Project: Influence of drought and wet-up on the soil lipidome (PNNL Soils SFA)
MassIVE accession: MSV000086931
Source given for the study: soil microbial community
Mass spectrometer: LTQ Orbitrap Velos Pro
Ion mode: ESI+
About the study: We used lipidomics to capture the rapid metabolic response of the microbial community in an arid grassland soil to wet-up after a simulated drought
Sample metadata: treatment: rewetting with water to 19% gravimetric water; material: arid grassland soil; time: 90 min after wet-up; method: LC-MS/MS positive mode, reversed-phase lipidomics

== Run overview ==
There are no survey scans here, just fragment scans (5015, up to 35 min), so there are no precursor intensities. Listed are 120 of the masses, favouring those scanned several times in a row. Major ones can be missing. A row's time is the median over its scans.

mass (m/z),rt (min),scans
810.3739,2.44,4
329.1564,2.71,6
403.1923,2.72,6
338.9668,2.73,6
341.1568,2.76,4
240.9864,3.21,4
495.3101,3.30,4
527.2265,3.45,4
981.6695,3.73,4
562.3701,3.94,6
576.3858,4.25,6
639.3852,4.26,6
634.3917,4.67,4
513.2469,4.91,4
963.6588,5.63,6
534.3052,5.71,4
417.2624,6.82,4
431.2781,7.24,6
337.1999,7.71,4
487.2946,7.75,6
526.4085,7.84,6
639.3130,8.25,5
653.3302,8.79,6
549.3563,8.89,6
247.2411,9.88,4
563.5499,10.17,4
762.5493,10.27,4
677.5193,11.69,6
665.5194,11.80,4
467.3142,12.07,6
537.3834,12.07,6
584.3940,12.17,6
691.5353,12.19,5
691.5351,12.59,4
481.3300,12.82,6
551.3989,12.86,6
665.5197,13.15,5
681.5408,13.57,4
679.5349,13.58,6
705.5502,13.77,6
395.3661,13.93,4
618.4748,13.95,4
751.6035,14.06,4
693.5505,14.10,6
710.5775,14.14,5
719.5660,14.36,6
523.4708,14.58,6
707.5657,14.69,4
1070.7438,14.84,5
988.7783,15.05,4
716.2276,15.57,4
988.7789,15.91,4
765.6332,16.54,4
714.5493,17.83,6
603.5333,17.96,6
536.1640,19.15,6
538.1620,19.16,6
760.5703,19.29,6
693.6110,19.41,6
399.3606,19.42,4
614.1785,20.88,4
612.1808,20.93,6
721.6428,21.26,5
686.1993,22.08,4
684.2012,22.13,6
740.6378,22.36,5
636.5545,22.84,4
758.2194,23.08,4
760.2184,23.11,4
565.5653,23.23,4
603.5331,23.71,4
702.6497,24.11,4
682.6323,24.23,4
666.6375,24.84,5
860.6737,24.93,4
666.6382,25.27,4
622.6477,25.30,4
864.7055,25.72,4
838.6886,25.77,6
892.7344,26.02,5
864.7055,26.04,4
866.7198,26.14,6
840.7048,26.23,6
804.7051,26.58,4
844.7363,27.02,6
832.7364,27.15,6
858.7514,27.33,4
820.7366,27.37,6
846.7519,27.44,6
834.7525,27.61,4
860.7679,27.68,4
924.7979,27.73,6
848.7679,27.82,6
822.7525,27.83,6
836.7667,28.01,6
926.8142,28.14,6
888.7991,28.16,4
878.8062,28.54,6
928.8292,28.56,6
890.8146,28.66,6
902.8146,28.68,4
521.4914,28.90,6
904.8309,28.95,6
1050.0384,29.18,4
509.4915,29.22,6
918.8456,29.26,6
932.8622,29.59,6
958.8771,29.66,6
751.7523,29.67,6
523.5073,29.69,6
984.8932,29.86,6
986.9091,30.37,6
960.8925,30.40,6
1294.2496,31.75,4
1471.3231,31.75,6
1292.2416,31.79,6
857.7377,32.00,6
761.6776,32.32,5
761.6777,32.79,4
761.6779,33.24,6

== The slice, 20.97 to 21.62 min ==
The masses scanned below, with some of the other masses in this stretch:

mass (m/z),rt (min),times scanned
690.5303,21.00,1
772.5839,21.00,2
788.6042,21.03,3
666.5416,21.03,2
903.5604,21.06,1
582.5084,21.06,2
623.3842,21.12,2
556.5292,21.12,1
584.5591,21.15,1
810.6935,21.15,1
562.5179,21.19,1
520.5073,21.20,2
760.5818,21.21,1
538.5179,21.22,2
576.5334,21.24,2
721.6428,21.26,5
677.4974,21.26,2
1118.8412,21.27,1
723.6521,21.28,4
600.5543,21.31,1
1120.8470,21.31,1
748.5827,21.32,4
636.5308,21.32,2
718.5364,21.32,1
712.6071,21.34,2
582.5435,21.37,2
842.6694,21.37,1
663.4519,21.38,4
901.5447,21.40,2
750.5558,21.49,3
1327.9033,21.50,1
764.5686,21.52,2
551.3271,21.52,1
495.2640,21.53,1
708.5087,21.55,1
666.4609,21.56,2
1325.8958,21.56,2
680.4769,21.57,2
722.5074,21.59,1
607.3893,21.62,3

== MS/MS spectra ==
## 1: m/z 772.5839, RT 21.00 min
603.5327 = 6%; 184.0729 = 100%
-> Ion formula C43H83NO8P+; adduct and structure open. Estimated probability 0.99.
Peak formulas, by exact mass: 184.0729 C5H15NO4P+ | 603.5327 C39H71O4+

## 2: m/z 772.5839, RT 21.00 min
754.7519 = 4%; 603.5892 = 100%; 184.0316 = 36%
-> Ion formula C43H83NO8P+; adduct and structure open. This scan alone may not settle the call.

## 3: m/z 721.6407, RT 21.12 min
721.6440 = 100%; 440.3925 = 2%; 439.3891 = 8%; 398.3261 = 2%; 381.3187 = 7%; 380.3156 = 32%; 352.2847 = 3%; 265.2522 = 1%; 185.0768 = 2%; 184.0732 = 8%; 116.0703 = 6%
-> By mass alone: 116.0703 C5H10NO2+. Candidate ion formulas, none certain: C44H85N2O5+, score 0.12. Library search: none.

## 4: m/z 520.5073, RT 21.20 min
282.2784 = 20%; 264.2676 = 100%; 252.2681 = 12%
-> Ion formula C34H66NO2+; adduct and structure open. Estimated probability 1.00. Likely class: Sphingolipids.
Peak formulas, by exact mass: 252.2681 C17H34N+ | 264.2676 C18H34N+ | 282.2784 C18H36NO+

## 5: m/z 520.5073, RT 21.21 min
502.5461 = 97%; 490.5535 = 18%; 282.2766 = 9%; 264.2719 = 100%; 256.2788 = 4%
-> Ion formula C34H66NO2+; adduct and structure open. Much of the strong signal is not assigned to this ion.

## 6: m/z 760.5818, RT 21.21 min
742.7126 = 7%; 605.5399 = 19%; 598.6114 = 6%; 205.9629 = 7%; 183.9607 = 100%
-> Ion formula C42H83NO8P+; adduct and structure open. Much of the strong signal is not assigned to this ion.

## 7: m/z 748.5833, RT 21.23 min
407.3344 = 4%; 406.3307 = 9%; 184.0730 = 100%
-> Fragments are those of a phosphatidylcholine. Mass fits PC 33:0, C41H82NO8P, as [M+H]+. Sum composition; the individual chains are not resolved.
Peak formulas, by exact mass: 184.0730 C5H15NO4P+ | 406.3307 C25H44NO3+

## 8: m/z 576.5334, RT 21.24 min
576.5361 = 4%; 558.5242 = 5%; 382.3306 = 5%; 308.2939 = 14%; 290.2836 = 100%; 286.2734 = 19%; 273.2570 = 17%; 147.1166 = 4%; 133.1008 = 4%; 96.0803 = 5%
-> Probably Cer 37:3;O2, C37H69NO3, as [M+H]+. Estimated probability 0.86.
Peak formulas, by exact mass: 96.0803 C6H10N+ | 133.1008 C10H13+ | 147.1166 C11H15+ | 273.2570 C20H33+ | 286.2734 C17H36NO2+ | 290.2836 C20H36N+ | 308.2939 C20H38NO+ | 382.3306 C23H44NO3+ | 558.5242 C37H68NO2+ | 576.5361 precursor

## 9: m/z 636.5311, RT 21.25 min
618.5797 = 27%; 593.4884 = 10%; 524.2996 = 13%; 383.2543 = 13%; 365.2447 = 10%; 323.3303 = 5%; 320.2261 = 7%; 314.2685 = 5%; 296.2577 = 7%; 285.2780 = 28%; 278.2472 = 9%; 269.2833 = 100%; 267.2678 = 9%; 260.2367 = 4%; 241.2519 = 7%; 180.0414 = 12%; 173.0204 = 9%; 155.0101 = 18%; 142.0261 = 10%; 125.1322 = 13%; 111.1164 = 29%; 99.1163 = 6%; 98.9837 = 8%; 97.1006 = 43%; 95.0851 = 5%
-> [M+H]+ of PE O-30:0, C35H74NO6P. Estimated probability 0.90.
Peak formulas, by exact mass: 95.0851 C7H11+ | 97.1006 C7H13+ | 98.9837 H4O4P+ | 99.1163 C7H15+ | 111.1164 C8H15+ | 125.1322 C9H17+ | 142.0261 C2H9NO4P+ | 155.0101 C3H8O5P+ | 173.0204 C3H10O6P+ | 180.0414 C5H11NO4P+ | 241.2519 C16H33O+ | 260.2367 C18H30N+ | 267.2678 C18H35O+ | 269.2833 C18H37O+ | 278.2472 C18H32NO+ | 285.2780 C18H37O2+ | 296.2577 C18H34NO2+ | 314.2685 C18H36NO3+ | 323.3303 C22H43O+ | 365.2447 C18H38O5P+ | 383.2543 C18H40O6P+ | 593.4884 C33H70O6P+

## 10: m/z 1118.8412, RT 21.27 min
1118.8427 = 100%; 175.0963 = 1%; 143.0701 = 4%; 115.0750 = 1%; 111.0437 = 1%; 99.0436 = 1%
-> By mass alone: 143.0701 C7H11O3+, 115.0750 C6H11O2+, 111.0437 C6H7O2+, 99.0436 C5H7O2+. Formula: undetermined. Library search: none.

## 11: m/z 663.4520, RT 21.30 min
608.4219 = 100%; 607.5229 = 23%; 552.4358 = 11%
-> Tentative composition C42H64O4P+. This scan alone may not settle the call.

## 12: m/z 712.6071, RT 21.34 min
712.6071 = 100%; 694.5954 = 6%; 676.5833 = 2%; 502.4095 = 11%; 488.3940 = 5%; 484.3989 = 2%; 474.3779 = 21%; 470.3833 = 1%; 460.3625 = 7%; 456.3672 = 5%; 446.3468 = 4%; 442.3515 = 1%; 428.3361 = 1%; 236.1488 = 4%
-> Lipid: DGTS 32:0 (C42H81NO7, [M+H]+). Only the total of carbons and double bonds is known.
Peak formulas, by exact mass: 236.1488 C10H22NO5+ | 428.3361 C24H46NO5+ | 442.3515 C25H48NO5+ | 446.3468 C24H48NO6+ | 456.3672 C26H50NO5+ | 460.3625 C25H50NO6+ | 470.3833 C27H52NO5+ | 474.3779 C26H52NO6+ | 484.3989 C28H54NO5+ | 488.3940 C27H54NO6+ | 502.4095 C28H56NO6+ | 676.5833 C42H78NO5+ | 694.5954 C42H80NO6+ | 712.6071 precursor

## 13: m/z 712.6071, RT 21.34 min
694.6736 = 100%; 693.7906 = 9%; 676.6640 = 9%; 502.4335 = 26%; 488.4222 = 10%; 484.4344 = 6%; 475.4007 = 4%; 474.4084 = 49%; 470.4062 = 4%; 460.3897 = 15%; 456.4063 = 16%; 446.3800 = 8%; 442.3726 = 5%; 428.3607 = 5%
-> Ion formula C42H82NO7+; adduct and structure open. This scan alone may not settle the call. Much of the strong signal is not assigned to this ion.

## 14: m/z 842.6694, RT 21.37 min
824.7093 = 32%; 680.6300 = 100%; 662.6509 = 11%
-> C48H92NO10+; most likely C48H91NO10 as [M+H]+. No structure assigned. This scan alone may not settle the call. Estimated probability 0.74.
Peak formulas, by exact mass: 680.6300 C46H82NO2+

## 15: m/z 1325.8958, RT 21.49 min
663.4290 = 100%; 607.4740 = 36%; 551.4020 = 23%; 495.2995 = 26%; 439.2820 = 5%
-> Tentative composition C84H127O8P2+. This ion alone may not settle the call. Much of the strong signal is not assigned to this ion.

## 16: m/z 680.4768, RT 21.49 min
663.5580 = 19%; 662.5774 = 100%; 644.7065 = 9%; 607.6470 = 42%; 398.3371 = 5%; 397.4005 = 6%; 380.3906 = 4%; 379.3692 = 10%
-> Tentative composition C42H67NO4P+. This ion alone may not settle the call. Much of the strong signal is not assigned to this ion.

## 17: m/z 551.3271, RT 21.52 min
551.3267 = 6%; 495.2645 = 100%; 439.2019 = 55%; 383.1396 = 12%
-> C34H48O4P+; most likely C34H47O4P as [M+H]+. No structure assigned. Estimated probability 0.75.
Peak formulas, by exact mass: 383.1396 C22H24O4P+ | 439.2019 C26H32O4P+ | 495.2645 C30H40O4P+ | 551.3267 precursor
Structure candidates for C34H47O4P [M+H]+, most likely first: bis(2,4-ditert-butylphenyl) phenyl phosphate, CC(C)(C)c1ccc(OP(=O)(Oc2ccccc2)Oc2ccc(C(C)(C)C)cc2C(C)(C)C)c(C(C)(C)C)c1 0.28 | CC(C)(C)c1ccc(OP(=O)(Oc2ccc(C(C)(C)C)cc2)Oc2ccc(C(C)(C)C)cc2C(C)(C)C)cc1 (in silico) 0.03 | something else 0.69

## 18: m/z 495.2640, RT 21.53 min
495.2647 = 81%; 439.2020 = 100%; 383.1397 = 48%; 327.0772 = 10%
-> Tentatively tris(4-tert-butylphenyl) phosphate, CC(C)(C)c1ccc(OP(=O)(Oc2ccc(C(C)(C)C)cc2)Oc2ccc(C(C)(C)C)cc2)cc1 (C30H39O4P, [M+H]+). Estimated probability 0.54. Likely class: Organic phosphoric acids and derivatives.
Peak formulas, by exact mass: 327.0772 C18H16O4P+ | 383.1397 C22H24O4P+ | 439.2020 C26H32O4P+ | 495.2647 precursor
Structure candidates for C30H39O4P [M+H]+, most likely first: tris(4-tert-butylphenyl) phosphate, CC(C)(C)c1ccc(OP(=O)(Oc2ccc(C(C)(C)C)cc2)Oc2ccc(C(C)(C)C)cc2)cc1 0.54 | Tris(tert-butylphenyl) phosphate, CC(C)(C)c1ccccc1OP(=O)(Oc1ccccc1C(C)(C)C)Oc1ccccc1C(C)(C)C 0.09 | tris[4-(2-methylpropyl)phenyl] phosphate, CC(C)Cc1ccc(OP(=O)(Oc2ccc(CC(C)C)cc2)Oc2ccc(CC(C)C)cc2)cc1 0.06 | something else 0.31

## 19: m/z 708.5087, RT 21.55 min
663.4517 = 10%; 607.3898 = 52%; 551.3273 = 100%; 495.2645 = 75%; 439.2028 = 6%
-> Candidate ion formulas, none certain: C44H71NO4P+, score 0.13. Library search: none.

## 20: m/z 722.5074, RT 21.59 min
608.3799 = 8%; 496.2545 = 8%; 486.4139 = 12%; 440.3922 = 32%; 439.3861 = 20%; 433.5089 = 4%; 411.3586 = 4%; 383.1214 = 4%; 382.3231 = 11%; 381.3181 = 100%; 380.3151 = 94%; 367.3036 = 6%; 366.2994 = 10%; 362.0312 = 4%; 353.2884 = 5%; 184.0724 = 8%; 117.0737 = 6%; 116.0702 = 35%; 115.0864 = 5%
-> By mass alone: 116.0702 C5H10NO2+, 115.0864 C5H11N2O+. Formula: undetermined. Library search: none.

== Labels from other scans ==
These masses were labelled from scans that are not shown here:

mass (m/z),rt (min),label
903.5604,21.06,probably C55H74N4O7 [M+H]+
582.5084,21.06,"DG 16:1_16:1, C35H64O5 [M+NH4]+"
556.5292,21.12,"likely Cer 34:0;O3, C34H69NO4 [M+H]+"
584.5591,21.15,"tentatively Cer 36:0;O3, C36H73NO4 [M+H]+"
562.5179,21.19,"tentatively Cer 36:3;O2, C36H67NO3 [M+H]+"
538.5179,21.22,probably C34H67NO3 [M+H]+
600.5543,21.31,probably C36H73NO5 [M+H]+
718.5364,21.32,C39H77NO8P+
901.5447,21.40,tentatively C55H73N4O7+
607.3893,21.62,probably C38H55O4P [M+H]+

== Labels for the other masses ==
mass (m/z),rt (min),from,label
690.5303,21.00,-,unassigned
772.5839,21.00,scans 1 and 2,C43H83NO8P+
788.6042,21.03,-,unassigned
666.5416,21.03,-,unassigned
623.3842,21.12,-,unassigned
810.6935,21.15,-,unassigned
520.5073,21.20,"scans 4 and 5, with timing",probably [M+H-H2O]+ of the molecule that gives 538.5179 (C34H67NO3)
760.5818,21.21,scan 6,probably C42H83NO8P+ (the spectrum may be mixed)
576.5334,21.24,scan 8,"likely Cer 37:3;O2, C37H69NO3 [M+H]+"
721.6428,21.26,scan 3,unassigned
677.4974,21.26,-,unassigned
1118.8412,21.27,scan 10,unassigned
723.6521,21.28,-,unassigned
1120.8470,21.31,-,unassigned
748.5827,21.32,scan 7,"PC 33:0, C41H82NO8P [M+H]+"
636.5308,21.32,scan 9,"PE O-30:0, C35H74NO6P [M+H]+"
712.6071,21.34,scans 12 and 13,"DGTS 32:0, C42H81NO7 [M+H]+"
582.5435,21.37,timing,probably [M+H-H2O]+ of the molecule that gives 600.5543 (C36H73NO5)
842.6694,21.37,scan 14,probably C48H91NO10 [M+H]+
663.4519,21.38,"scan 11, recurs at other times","tentatively C42H64O4P+ (perhaps background, or a peak's tail)"
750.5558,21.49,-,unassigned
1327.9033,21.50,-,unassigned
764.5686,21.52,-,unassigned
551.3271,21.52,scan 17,probably C34H47O4P [M+H]+
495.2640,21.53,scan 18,"tentatively tris(4-tert-butylphenyl) phosphate, C30H39O4P [M+H]+, usually a lab contaminant"
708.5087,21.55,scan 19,unassigned
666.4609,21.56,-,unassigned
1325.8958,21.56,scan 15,tentatively C84H127O8P2+ (the spectrum may be mixed)
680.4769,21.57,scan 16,tentatively C42H67NO4P+ (the spectrum may be mixed)
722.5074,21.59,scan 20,unassigned

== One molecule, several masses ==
- At 21.22 min, 2 masses probably come from one molecule, C34H67NO3: 538.5179 [M+H]+ and 520.5073 [M+H-H2O]+.
- At 21.31 min, 2 masses probably come from one molecule, C36H73NO5: 600.5543 [M+H]+ and 582.5435 [M+H-H2O]+.